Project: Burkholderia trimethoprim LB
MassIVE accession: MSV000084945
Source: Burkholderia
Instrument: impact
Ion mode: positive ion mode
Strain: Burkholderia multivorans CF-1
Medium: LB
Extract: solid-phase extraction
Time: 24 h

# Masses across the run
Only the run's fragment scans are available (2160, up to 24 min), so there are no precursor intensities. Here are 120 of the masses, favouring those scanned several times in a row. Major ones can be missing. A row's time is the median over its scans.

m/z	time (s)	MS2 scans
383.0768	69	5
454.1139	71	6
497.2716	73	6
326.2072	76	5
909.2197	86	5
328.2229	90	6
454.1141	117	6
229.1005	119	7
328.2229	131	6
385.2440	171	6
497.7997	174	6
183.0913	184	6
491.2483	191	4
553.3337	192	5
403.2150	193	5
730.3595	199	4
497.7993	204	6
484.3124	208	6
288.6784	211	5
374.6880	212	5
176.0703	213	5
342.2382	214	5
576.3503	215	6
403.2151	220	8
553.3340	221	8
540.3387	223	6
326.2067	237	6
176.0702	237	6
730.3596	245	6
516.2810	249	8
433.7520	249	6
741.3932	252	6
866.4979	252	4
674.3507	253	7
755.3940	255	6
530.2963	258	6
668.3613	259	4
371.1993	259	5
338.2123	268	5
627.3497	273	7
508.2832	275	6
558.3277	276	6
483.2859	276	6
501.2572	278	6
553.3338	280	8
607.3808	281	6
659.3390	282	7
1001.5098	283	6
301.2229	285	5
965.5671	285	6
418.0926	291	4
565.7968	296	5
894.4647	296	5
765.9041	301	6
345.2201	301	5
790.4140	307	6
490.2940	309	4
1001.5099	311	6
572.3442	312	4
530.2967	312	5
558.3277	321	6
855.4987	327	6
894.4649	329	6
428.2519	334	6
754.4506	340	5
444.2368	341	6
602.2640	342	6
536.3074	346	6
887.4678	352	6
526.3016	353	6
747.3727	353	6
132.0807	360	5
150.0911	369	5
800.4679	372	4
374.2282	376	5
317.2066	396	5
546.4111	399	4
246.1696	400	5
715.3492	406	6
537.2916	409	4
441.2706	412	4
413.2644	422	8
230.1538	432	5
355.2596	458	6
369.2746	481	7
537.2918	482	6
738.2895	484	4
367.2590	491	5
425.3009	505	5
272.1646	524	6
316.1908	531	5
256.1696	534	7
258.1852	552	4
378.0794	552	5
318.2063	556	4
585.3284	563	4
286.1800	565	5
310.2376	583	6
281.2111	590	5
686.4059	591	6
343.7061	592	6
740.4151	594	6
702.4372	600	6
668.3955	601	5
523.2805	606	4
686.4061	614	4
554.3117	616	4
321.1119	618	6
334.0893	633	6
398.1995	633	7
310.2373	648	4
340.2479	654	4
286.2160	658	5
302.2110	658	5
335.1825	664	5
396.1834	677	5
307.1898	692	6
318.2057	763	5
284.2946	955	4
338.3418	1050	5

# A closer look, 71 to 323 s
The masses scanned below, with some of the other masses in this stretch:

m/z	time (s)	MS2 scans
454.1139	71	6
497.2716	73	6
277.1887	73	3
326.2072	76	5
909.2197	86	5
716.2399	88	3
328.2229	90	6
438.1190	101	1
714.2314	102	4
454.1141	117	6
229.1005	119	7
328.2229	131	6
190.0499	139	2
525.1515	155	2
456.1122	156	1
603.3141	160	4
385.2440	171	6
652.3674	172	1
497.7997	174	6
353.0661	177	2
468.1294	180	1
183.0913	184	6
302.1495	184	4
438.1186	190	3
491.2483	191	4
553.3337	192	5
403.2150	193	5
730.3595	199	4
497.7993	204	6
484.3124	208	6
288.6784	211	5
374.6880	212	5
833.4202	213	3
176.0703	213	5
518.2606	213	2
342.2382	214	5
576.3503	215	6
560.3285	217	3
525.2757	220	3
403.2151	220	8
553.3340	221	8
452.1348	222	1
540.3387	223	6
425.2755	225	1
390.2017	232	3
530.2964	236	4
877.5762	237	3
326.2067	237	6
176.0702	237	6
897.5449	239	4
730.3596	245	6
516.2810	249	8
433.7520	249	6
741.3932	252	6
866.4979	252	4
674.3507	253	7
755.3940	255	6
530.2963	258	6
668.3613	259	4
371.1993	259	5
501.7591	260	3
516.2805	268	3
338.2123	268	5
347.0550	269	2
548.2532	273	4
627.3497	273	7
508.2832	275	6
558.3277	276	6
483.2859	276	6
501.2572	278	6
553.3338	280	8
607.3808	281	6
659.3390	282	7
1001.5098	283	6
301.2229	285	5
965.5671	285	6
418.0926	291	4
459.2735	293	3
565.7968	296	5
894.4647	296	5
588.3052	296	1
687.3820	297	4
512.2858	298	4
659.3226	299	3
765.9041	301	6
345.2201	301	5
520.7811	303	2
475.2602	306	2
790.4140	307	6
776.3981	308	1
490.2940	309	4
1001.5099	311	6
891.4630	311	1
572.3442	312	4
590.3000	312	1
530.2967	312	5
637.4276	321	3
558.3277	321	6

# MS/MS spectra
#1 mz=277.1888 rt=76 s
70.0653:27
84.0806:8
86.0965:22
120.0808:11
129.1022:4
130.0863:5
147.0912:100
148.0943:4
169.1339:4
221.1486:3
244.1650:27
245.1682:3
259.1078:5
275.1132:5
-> Low-mass fragments fit 147.0912 C9H11N2+, 86.0965 C5H12N+, 84.0806 C5H10N+, 70.0653 C4H8N+.

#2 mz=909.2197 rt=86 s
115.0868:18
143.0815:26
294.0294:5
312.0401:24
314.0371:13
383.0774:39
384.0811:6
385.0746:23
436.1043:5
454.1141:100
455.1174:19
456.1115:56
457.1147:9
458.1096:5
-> Low-mass fragments fit 143.0815 C6H11N2O2+, 115.0868 C5H11N2O+.

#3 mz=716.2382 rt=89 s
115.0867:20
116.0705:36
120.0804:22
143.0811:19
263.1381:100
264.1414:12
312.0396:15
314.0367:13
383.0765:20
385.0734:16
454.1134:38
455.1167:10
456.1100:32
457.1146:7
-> Low-mass fragments fit 143.0811 C6H11N2O2+, 120.0804 C8H10N+, 116.0705 C5H10NO2+, 115.0867 C5H11N2O+.

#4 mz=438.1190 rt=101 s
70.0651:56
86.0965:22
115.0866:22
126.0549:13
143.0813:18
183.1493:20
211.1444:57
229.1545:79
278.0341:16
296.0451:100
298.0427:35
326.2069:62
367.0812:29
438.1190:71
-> Likely formula C17H25Cl2N3O6 ([M+H]+, ion C17H26Cl2N3O6+). Likely class: Carboxylic acids and derivatives.
Peaks: 70.0651 = C4H8N+; 86.0965 = C5H12N+; 115.0866 = C5H11N2O+; 126.0549 = C6H8NO2+; 143.0813 = C6H11N2O2+; 183.1493 = C10H19N2O+; 211.1444 = C11H19N2O2+; 229.1545 = C11H21N2O3+; 278.0341 = C11H14Cl2NO3+; 296.0451 = C11H16Cl2NO4+; 367.0812 = C14H21Cl2N2O5+ (loss of C3H5NO); 438.1190 = C17H26Cl2N3O6+ (precursor)

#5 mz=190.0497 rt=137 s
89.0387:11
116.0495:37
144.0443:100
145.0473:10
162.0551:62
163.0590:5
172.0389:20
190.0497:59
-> [M+H]+ of Kynurenic acid (C10H7NO3); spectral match. O=C(O)c1cc(O)c2ccccc2n1.
Peaks: 89.0387 = C7H5+; 116.0495 = C8H6N+ (loss of C2H2O3); 144.0443 = C9H6NO+ (loss of CH2O2); 162.0551 = C9H8NO2+ (loss of CO); 172.0389 = C10H6NO2+ (loss of H2O); 190.0497 = C10H8NO3+ (precursor)

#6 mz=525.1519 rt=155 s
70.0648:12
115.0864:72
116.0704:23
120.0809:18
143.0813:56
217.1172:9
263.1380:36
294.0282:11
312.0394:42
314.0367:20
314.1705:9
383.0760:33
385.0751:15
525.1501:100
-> Likely formula C20H30Cl2N4O8 ([M+H]+, ion C20H31Cl2N4O8+). Likely class: Carboxylic acids and derivatives.
Chance of each structure for C20H30Cl2N4O8 [M+H]+: CC(N)C(=O)NC(C)C(=O)NC(C)C(=O)NC1C2C(=C(O)CC(O)C2O)C(=O)OC1(C)C(Cl)Cl, p=0.48; not listed, p=0.52
Peaks: 70.0648 = C4H8N+; 115.0864 = C5H11N2O+; 116.0704 = C5H10NO2+; 120.0809 = C8H10N+; 143.0813 = C6H11N2O2+; 217.1172 = C9H17N2O4+; 263.1380 = C14H19N2O3+; 312.0394 = C11H16Cl2NO5+; 314.0367 = C17H12Cl2N2+•; 314.1705 = C14H24N3O5+; 383.0760 = C14H21Cl2N2O6+; 525.1501 = C20H31Cl2N4O8+ (precursor)

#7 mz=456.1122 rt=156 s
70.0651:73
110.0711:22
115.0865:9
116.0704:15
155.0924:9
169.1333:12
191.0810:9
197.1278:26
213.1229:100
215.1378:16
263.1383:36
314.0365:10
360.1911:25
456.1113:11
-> Low-mass fragments fit 169.1333 C9H17N2O+, 155.0924 C6H11N4O+, 116.0704 C5H10NO2+, 115.0865 C5H11N2O+, 110.0711 C5H8N3+, 70.0651 C4H8N+.

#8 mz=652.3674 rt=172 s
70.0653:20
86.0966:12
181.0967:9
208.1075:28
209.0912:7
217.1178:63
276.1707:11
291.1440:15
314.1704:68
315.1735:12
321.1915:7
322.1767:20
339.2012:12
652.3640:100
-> Likely formula C30H49N7O9 ([M+H]+, ion C30H50N7O9+). Likely class: Polypeptides.
Chance of each structure for C30H49N7O9 [M+H]+: CC(C)CC(NC(=O)C1CCCN1C(=O)C(N)CCC(N)=O)C(=O)N1CCCC1C(=O)N1CCCC1C(=O)NC(C(=O)O)C(C)O (in silico), p=0.16; not listed, p=0.84
Peaks: 70.0653 = C4H8N+; 86.0966 = C5H12N+; 181.0967 = C9H13N2O2+; 208.1075 = C10H14N3O2+; 209.0912 = C10H13N2O3+; 217.1178 = C9H17N2O4+; 276.1707 = C15H22N3O2+; 314.1704 = C14H24N3O5+; 652.3640 = C30H50N7O9+ (precursor)

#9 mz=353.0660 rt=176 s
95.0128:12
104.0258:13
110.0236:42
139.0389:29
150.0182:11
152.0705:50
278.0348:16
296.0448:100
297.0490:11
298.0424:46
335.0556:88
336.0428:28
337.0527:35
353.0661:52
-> Tentative composition C13H19Cl2N2O5+.
Chance of each structure for C13H18Cl2N2O5 [M+H]+: CC1(C(Cl)Cl)OC(=O)C2=C(O)CC(O)CC2C1NC(=O)CN (in silico), p=0.22; not listed, p=0.78
Peaks: 95.0128 = C5H3O2+; 104.0258 = C4H7ClN+; 110.0236 = C5H4NO2+; 139.0389 = C7H7O3+; 150.0182 = C7H4NO3+; 152.0705 = C8H10NO2+; 278.0348 = C11H14Cl2NO3+ (loss of C2H5NO2); 296.0448 = C11H16Cl2NO4+ (loss of C2H3NO); 335.0556 = C13H17Cl2N2O4+ (loss of H2O); 353.0661 = C13H19Cl2N2O5+ (precursor)

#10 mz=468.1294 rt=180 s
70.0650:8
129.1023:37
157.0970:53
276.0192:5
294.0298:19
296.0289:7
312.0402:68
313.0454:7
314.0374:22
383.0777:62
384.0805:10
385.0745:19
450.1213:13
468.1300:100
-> Likely formula C18H27Cl2N3O7 ([M+H]+, ion C18H28Cl2N3O7+). Likely class: Carboxylic acids and derivatives.
Peaks: 70.0650 = C4H8N+; 129.1023 = C6H13N2O+; 157.0970 = C7H13N2O2+; 276.0192 = C11H12Cl2NO3+; 294.0298 = C11H14Cl2NO4+; 312.0402 = C11H16Cl2NO5+; 383.0777 = C14H21Cl2N2O6+ (loss of C4H7NO); 468.1300 = C18H28Cl2N3O7+ (precursor)

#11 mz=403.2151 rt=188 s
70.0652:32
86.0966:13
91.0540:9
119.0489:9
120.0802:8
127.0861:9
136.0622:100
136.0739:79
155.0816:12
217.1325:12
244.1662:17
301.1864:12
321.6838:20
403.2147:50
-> Low-mass fragments fit 155.0816 C7H11N2O2+, 120.0802 C8H10N+, 91.0540 C7H7+, 86.0966 C5H12N+, 70.0652 C4H8N+.

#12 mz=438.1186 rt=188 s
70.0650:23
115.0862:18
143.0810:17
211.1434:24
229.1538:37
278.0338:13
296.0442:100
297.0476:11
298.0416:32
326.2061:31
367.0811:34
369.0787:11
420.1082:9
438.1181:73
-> Likely formula C17H25Cl2N3O6 ([M+H]+, ion C17H26Cl2N3O6+). Likely class: Carboxylic acids and derivatives.
Peaks: 70.0650 = C4H8N+; 115.0862 = C5H11N2O+; 143.0810 = C6H11N2O2+; 211.1434 = C11H19N2O2+; 229.1538 = C11H21N2O3+; 278.0338 = C11H14Cl2NO3+; 296.0442 = C11H16Cl2NO4+; 367.0811 = C14H21Cl2N2O5+ (loss of C3H5NO); 420.1082 = C17H24Cl2N3O5+ (loss of H2O); 438.1181 = C17H26Cl2N3O6+ (precursor)

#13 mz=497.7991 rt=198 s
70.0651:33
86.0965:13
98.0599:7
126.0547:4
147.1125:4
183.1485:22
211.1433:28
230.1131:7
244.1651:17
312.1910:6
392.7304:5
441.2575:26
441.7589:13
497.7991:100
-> Low-mass fragments fit 147.1125 C6H15N2O2+, 126.0547 C6H8NO2+, 98.0599 C5H8NO+, 86.0965 C5H12N+, 70.0651 C4H8N+.

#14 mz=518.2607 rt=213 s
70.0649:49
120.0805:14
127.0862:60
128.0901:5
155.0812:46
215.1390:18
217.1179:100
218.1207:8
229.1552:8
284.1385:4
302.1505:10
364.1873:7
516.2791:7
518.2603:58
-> Likely formula C25H35N5O7 ([M+H]+, ion C25H36N5O7+).
Chance of each structure for C25H35N5O7 [M+H]+: CC(O)C(NC(=O)C1CCCN1C(=O)C(Cc1ccccc1)NC(=O)C1CCCN1C(=O)CN)C(=O)O (in silico), p=0.19; CC(O)C(NC(=O)C(Cc1ccccc1)NC(=O)C1CCCN1C(=O)CN)C(=O)N1CCCC1C(=O)O (in silico), p=0.03; not listed, p=0.78
Peaks: 70.0649 = C4H8N+; 120.0805 = C8H10N+; 127.0862 = C6H11N2O+; 155.0812 = C7H11N2O2+; 215.1390 = C10H19N2O3+; 217.1179 = C9H17N2O4+; 229.1552 = C11H21N2O3+; 284.1385 = C16H18N3O2+; 302.1505 = C16H20N3O3+; 364.1873 = C18H26N3O5+; 518.2603 = C25H36N5O7+ (precursor)

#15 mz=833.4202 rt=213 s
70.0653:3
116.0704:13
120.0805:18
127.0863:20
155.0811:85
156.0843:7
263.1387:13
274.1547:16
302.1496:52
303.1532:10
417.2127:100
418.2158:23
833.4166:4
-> Ion formula C42H57N8O10+; adduct and structure open.
Peaks: 116.0704 = C5H10NO2+; 120.0805 = C8H10N+; 127.0863 = C6H11N2O+; 155.0811 = C7H11N2O2+; 263.1387 = C14H19N2O3+; 274.1547 = C15H20N3O2+; 302.1496 = C16H20N3O3+; 833.4166 = C42H57N8O10+ (precursor)

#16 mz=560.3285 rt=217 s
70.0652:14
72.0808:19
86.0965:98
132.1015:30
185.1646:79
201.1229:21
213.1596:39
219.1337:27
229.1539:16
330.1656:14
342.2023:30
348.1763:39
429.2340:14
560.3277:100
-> Likely formula C25H45N5O9 ([M+H]+, ion C25H46N5O9+).
Peaks: 70.0652 = C4H8N+; 72.0808 = C4H10N+; 86.0965 = C5H12N+; 132.1015 = C6H14NO2+; 185.1646 = C10H21N2O+; 201.1229 = C9H17N2O3+; 213.1596 = C11H21N2O2+; 219.1337 = C9H19N2O4+; 229.1539 = C11H21N2O3+; 330.1656 = C14H24N3O6+; 342.2023 = C16H28N3O5+; 348.1763 = C14H26N3O7+; 429.2340 = C19H33N4O7+; 560.3277 = C25H46N5O9+ (precursor)

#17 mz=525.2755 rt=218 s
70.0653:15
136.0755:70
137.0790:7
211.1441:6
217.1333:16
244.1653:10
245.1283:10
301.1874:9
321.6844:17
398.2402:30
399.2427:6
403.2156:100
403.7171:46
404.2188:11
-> Low-mass fragments fit 136.0755 C8H10NO+, 70.0653 C4H8N+.

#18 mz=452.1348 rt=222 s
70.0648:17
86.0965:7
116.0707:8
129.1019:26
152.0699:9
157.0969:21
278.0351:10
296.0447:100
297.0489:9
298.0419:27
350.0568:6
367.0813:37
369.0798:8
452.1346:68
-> Low-mass fragments fit 157.0969 C7H13N2O2+, 116.0707 C5H10NO2+, 86.0965 C5H12N+, 70.0648 C4H8N+. Ranked ion formulas (unconfirmed): C25H18N5O4+ 0.22.

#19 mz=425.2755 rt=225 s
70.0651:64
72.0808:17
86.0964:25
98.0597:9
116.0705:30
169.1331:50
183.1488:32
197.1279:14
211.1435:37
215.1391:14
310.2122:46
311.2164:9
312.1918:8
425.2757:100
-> Likely formula C21H36N4O5 ([M+H]+, ion C21H37N4O5+).
Chance of each structure for C21H36N4O5 [M+H]+: CC(C)CC(N)C(=O)N1CCCC1C(=O)NC(C(=O)N1CCCC1C(=O)O)C(C)C (in silico), p=0.11; CCC(C)C(N)C(=O)N1CCCC1C(=O)NC(C(=O)N1CCCC1C(=O)O)C(C)C (in silico), p=0.03; not listed, p=0.86
Peaks: 70.0651 = C4H8N+; 72.0808 = C4H10N+; 86.0964 = C5H12N+; 98.0597 = C5H8NO+; 116.0705 = C5H10NO2+; 169.1331 = C9H17N2O+; 183.1488 = C10H19N2O+; 197.1279 = C10H17N2O2+; 211.1435 = C11H19N2O2+; 215.1391 = C10H19N2O3+; 310.2122 = C16H28N3O3+; 312.1918 = C15H26N3O4+; 425.2757 = C21H37N4O5+ (precursor)

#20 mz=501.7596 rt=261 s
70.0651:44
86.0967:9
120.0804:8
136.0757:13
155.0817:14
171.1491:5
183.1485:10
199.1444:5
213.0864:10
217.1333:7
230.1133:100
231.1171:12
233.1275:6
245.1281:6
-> Low-mass fragments fit 155.0817 C7H11N2O2+, 136.0757 C8H10NO+, 120.0804 C8H10N+, 86.0967 C5H12N+, 70.0651 C4H8N+.

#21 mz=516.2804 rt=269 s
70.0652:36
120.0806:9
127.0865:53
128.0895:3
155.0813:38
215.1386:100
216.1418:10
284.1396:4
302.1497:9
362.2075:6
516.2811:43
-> Likely formula C26H37N5O6 ([M+H]+, ion C26H38N5O6+). Likely class: Polypeptides.
Chance of each structure for C26H37N5O6 [M+H]+: CC(C)C(NC(=O)C1CCCN1C(=O)C(Cc1ccccc1)NC(=O)C1CCCN1C(=O)CN)C(=O)O (in silico), p=0.20; not listed, p=0.80
Peaks: 70.0652 = C4H8N+; 120.0806 = C8H10N+; 127.0865 = C6H11N2O+; 155.0813 = C7H11N2O2+; 215.1386 = C10H19N2O3+; 302.1497 = C16H20N3O3+; 362.2075 = C19H28N3O4+; 516.2811 = C26H38N5O6+ (precursor)

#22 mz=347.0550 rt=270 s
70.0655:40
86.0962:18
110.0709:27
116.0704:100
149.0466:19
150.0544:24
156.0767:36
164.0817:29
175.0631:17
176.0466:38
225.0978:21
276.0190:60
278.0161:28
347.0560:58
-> Low-mass fragments fit 116.0704 C5H10NO2+, 110.0709 C5H8N3+, 86.0962 C5H12N+, 70.0655 C4H8N+.

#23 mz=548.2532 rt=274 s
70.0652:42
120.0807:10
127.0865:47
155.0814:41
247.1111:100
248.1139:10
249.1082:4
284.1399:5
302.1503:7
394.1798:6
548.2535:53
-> Likely formula C26H37N5O6S ([M+H]+, ion C26H38N5O6S+). Likely class: Polypeptides.
Chance of each structure for C26H37N5O6S [M+H]+: CSCCC(NC(=O)C1CCCN1C(=O)C(Cc1ccccc1)NC(=O)C1CCCN1C(=O)CN)C(=O)O (in silico), p=0.22; not listed, p=0.78
Peaks: 70.0652 = C4H8N+; 120.0807 = C8H10N+; 127.0865 = C6H11N2O+; 155.0814 = C7H11N2O2+; 249.1082 = C9H17N2O6+; 394.1798 = C19H28N3O4S+; 548.2535 = C26H38N5O6S+ (precursor)

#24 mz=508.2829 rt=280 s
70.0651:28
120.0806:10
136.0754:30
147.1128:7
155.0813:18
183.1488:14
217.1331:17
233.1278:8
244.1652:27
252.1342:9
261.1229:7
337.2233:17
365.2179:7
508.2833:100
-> Low-mass fragments fit 155.0813 C7H11N2O2+, 147.1128 C6H15N2O2+, 136.0754 C8H10NO+, 120.0806 C8H10N+, 70.0651 C4H8N+. Ranked ion formulas (unconfirmed): C26H42N3O5S+ 0.23.

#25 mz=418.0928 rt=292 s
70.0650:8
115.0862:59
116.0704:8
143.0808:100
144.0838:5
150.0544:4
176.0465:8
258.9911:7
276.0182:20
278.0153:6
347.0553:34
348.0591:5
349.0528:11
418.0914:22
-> Low-mass fragments fit 143.0808 C6H11N2O2+, 116.0704 C5H10NO2+, 115.0862 C5H11N2O+, 70.0650 C4H8N+.

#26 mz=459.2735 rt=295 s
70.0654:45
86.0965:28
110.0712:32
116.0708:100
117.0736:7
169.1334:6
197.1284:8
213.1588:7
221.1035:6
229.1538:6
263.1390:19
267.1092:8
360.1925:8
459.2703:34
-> Low-mass fragments fit 169.1334 C9H17N2O+, 116.0708 C5H10NO2+, 110.0712 C5H8N3+, 86.0965 C5H12N+, 70.0654 C4H8N+.

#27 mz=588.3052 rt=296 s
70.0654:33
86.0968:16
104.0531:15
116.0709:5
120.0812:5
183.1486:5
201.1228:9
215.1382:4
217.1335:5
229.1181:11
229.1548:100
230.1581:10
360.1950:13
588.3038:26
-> Likely formula C26H45N5O8S ([M+H]+, ion C26H46N5O8S+).
Peaks: 70.0654 = C4H8N+; 86.0968 = C5H12N+; 104.0531 = C4H10NS+; 116.0709 = C5H10NO2+; 120.0812 = C8H10N+; 183.1486 = C10H19N2O+; 201.1228 = C9H17N2O3+; 215.1382 = C10H19N2O3+; 217.1335 = C13H17N2O+; 229.1181 = C10H17N2O4+; 229.1548 = C11H21N2O3+; 588.3038 = C26H46N5O8S+ (precursor)

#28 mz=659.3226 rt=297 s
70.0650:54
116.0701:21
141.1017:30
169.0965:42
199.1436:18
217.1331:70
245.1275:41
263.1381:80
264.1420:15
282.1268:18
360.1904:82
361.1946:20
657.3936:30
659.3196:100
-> Low-mass fragments fit 116.0701 C5H10NO2+, 70.0650 C4H8N+.

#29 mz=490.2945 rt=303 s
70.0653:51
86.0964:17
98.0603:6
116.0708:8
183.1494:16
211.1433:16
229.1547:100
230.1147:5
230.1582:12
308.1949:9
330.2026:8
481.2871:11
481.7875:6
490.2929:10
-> Low-mass fragments fit 116.0708 C5H10NO2+, 98.0603 C5H8NO+, 86.0964 C5H12N+, 70.0653 C4H8N+. Ranked ion formulas (unconfirmed): C23H44N3O6S+ 0.35.

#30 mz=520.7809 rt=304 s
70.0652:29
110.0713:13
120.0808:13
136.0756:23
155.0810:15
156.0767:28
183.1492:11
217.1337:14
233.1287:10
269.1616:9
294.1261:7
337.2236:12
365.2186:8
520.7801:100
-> Low-mass fragments fit 156.0767 C6H10N3O2+, 136.0756 C8H10NO+, 120.0808 C8H10N+, 110.0713 C5H8N3+, 70.0652 C4H8N+.

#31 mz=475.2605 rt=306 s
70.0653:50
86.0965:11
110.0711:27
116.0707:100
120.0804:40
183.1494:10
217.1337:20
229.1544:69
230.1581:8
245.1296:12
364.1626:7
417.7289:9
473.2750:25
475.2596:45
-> Low-mass fragments fit 120.0804 C8H10N+, 116.0707 C5H10NO2+, 110.0711 C5H8N3+, 86.0965 C5H12N+, 70.0653 C4H8N+.

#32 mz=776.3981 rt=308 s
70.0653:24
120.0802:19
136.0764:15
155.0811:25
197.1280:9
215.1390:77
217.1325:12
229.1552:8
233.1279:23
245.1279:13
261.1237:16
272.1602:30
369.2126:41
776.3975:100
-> Ion formula C40H54N7O9+; adduct and structure open. Likely class: Carboxylic acids and derivatives.
Peaks: 70.0653 = C4H8N+; 120.0802 = C8H10N+; 136.0764 = C8H10NO+; 155.0811 = C7H11N2O2+; 197.1280 = C10H17N2O2+; 215.1390 = C10H19N2O3+; 217.1325 = C13H17N2O+; 229.1552 = C11H21N2O3+; 233.1279 = C13H17N2O2+; 245.1279 = C14H17N2O2+; 261.1237 = C14H17N2O3+; 272.1602 = C12H22N3O4+; 776.3975 = C40H54N7O9+ (precursor)

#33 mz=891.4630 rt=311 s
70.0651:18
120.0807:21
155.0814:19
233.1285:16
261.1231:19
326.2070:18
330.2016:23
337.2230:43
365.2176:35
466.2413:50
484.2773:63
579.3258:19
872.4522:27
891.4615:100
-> Low-mass fragments fit 155.0814 C7H11N2O2+, 120.0807 C8H10N+, 70.0651 C4H8N+.

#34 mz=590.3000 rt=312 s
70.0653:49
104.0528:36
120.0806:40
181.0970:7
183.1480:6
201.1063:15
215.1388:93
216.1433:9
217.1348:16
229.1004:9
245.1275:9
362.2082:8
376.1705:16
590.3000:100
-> Likely formula C29H43N5O6S ([M+H]+, ion C29H44N5O6S+). Likely class: Polypeptides.
Chance of each structure for C29H43N5O6S [M+H]+: CSCCC(N)C(=O)N1CCCC1C(=O)NC(Cc1ccccc1)C(=O)N1CCCC1C(=O)NC(C(=O)O)C(C)C (in silico), p=0.14; CSCCC(NC(=O)C1CCCN1C(=O)C(N)Cc1ccccc1)C(=O)N1CCCC1C(=O)NC(C(=O)O)C(C)C (in silico), p=0.04; not listed, p=0.82
Peaks: 70.0653 = C4H8N+; 104.0528 = C4H10NS+; 120.0806 = C8H10N+; 181.0970 = C9H13N2O2+; 201.1063 = C9H17N2OS+; 215.1388 = C10H19N2O3+; 245.1275 = C14H17N2O2+; 362.2082 = C19H28N3O4+; 590.3000 = C29H44N5O6S+ (precursor)

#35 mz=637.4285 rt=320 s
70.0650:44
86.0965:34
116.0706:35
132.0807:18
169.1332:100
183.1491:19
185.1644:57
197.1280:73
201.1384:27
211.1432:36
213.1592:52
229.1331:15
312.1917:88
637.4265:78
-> Likely formula C32H56N6O7 ([M+H]+, ion C32H57N6O7+). Likely class: Polypeptides.
Peaks: 70.0650 = C4H8N+; 86.0965 = C5H12N+; 116.0706 = C5H10NO2+; 132.0807 = C9H10N+; 169.1332 = C9H17N2O+; 183.1491 = C10H19N2O+; 185.1644 = C10H21N2O+; 197.1280 = C10H17N2O2+; 201.1384 = C13H17N2+; 211.1432 = C11H19N2O2+; 213.1592 = C11H21N2O2+; 229.1331 = C14H17N2O+; 312.1917 = C15H26N3O4+; 637.4265 = C32H57N6O7+ (precursor)

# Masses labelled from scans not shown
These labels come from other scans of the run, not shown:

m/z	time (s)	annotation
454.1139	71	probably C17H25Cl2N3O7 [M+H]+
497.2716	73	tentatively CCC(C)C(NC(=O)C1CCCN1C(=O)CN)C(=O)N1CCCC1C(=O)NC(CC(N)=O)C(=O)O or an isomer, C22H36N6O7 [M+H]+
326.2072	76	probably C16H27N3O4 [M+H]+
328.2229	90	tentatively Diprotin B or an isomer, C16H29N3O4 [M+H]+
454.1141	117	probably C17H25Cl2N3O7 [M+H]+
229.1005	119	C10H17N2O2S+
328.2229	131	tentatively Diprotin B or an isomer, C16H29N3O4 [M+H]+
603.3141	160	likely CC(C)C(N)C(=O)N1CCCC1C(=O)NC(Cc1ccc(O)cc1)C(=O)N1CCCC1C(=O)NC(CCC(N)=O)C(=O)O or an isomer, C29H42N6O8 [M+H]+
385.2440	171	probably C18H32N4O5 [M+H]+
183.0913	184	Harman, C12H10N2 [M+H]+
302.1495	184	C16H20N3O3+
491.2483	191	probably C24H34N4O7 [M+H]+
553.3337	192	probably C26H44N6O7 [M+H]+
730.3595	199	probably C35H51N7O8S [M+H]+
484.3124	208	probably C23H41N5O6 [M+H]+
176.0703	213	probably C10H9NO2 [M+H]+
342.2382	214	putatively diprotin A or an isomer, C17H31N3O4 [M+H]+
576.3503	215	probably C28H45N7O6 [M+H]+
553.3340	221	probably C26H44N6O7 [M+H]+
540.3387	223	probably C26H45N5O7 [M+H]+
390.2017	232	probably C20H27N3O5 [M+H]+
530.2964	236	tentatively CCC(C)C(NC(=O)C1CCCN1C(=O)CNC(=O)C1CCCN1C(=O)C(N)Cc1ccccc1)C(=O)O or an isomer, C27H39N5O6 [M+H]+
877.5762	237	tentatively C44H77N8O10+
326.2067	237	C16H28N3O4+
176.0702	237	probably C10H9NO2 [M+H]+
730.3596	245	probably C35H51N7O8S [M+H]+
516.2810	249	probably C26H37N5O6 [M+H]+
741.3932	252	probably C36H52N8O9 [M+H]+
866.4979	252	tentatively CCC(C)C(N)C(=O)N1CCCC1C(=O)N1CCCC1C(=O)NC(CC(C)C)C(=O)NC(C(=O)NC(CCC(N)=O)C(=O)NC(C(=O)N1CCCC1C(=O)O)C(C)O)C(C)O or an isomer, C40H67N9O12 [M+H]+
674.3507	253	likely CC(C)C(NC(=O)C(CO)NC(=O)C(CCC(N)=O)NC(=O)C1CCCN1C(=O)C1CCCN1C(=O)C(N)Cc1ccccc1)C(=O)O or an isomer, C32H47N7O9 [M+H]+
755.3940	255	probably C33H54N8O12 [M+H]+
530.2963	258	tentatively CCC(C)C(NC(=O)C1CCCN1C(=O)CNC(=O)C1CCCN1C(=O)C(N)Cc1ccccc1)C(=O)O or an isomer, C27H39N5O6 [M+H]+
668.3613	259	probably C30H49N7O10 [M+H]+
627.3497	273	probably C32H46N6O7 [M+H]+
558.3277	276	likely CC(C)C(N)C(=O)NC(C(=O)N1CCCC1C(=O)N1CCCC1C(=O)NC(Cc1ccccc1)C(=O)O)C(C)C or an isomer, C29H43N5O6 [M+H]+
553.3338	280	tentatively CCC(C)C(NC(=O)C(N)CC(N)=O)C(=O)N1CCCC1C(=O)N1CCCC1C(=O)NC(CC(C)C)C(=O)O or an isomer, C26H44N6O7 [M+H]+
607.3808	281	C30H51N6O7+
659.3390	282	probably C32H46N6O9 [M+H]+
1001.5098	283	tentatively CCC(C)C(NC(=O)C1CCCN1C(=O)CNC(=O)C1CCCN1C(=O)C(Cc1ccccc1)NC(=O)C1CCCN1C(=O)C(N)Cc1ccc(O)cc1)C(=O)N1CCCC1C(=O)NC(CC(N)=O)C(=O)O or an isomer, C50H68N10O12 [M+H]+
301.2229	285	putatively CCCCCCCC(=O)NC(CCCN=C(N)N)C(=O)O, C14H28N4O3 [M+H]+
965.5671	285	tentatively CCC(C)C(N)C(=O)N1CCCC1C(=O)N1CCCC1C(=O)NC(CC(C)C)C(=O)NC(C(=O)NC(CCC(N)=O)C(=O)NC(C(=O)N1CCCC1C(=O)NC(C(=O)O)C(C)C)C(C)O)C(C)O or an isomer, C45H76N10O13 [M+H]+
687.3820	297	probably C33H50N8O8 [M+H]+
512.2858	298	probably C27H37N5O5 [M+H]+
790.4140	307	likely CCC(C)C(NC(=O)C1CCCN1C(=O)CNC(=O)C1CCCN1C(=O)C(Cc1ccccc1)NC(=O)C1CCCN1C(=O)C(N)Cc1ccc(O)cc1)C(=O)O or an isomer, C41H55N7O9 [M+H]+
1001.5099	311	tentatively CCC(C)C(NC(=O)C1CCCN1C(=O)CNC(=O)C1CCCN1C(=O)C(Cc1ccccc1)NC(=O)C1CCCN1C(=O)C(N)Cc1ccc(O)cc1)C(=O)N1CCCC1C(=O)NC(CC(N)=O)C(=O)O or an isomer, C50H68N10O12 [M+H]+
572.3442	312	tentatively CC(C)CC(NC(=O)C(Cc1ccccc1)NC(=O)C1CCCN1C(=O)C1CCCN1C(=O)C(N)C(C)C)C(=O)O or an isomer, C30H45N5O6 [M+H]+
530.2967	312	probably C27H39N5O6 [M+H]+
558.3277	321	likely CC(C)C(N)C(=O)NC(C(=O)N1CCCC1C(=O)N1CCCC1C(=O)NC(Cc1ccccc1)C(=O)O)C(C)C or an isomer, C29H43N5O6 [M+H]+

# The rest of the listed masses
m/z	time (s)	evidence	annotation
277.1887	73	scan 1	unknown
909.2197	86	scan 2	unknown
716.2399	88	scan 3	unknown
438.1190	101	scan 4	probably C17H25Cl2N3O6 [M+H]+
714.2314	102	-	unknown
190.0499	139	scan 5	putatively Kynurenic acid, C10H7NO3 [M+H]+
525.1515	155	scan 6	probably C20H30Cl2N4O8 [M+H]+
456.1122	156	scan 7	unknown
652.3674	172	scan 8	probably C30H49N7O9 [M+H]+
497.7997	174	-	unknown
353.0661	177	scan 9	tentatively C13H19Cl2N2O5+
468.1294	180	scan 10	probably C18H27Cl2N3O7 [M+H]+
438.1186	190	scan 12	probably C17H25Cl2N3O6 [M+H]+
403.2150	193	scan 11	unknown
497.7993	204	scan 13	unknown
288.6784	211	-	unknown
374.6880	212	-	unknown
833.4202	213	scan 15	C42H57N8O10+
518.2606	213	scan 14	probably C25H35N5O7 [M+H]+
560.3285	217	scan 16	probably C25H45N5O9 [M+H]+
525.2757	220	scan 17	unknown
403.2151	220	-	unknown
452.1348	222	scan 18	unknown
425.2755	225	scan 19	probably C21H36N4O5 [M+H]+
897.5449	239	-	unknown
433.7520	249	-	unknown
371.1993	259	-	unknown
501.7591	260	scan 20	unknown
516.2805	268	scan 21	probably C26H37N5O6 [M+H]+
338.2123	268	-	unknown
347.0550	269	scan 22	unknown
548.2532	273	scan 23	probably C26H37N5O6S [M+H]+
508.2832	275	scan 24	unknown
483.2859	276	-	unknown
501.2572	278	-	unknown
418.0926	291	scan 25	unknown
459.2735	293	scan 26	unknown
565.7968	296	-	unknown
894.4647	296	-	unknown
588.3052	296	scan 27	probably C26H45N5O8S [M+H]+
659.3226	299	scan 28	unknown
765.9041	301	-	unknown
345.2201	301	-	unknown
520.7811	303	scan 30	unknown
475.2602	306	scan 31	unknown
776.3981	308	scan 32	C40H54N7O9+
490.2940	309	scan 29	unknown
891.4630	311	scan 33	unknown
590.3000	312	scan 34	probably C29H43N5O6S [M+H]+
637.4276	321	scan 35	probably C32H56N6O7 [M+H]+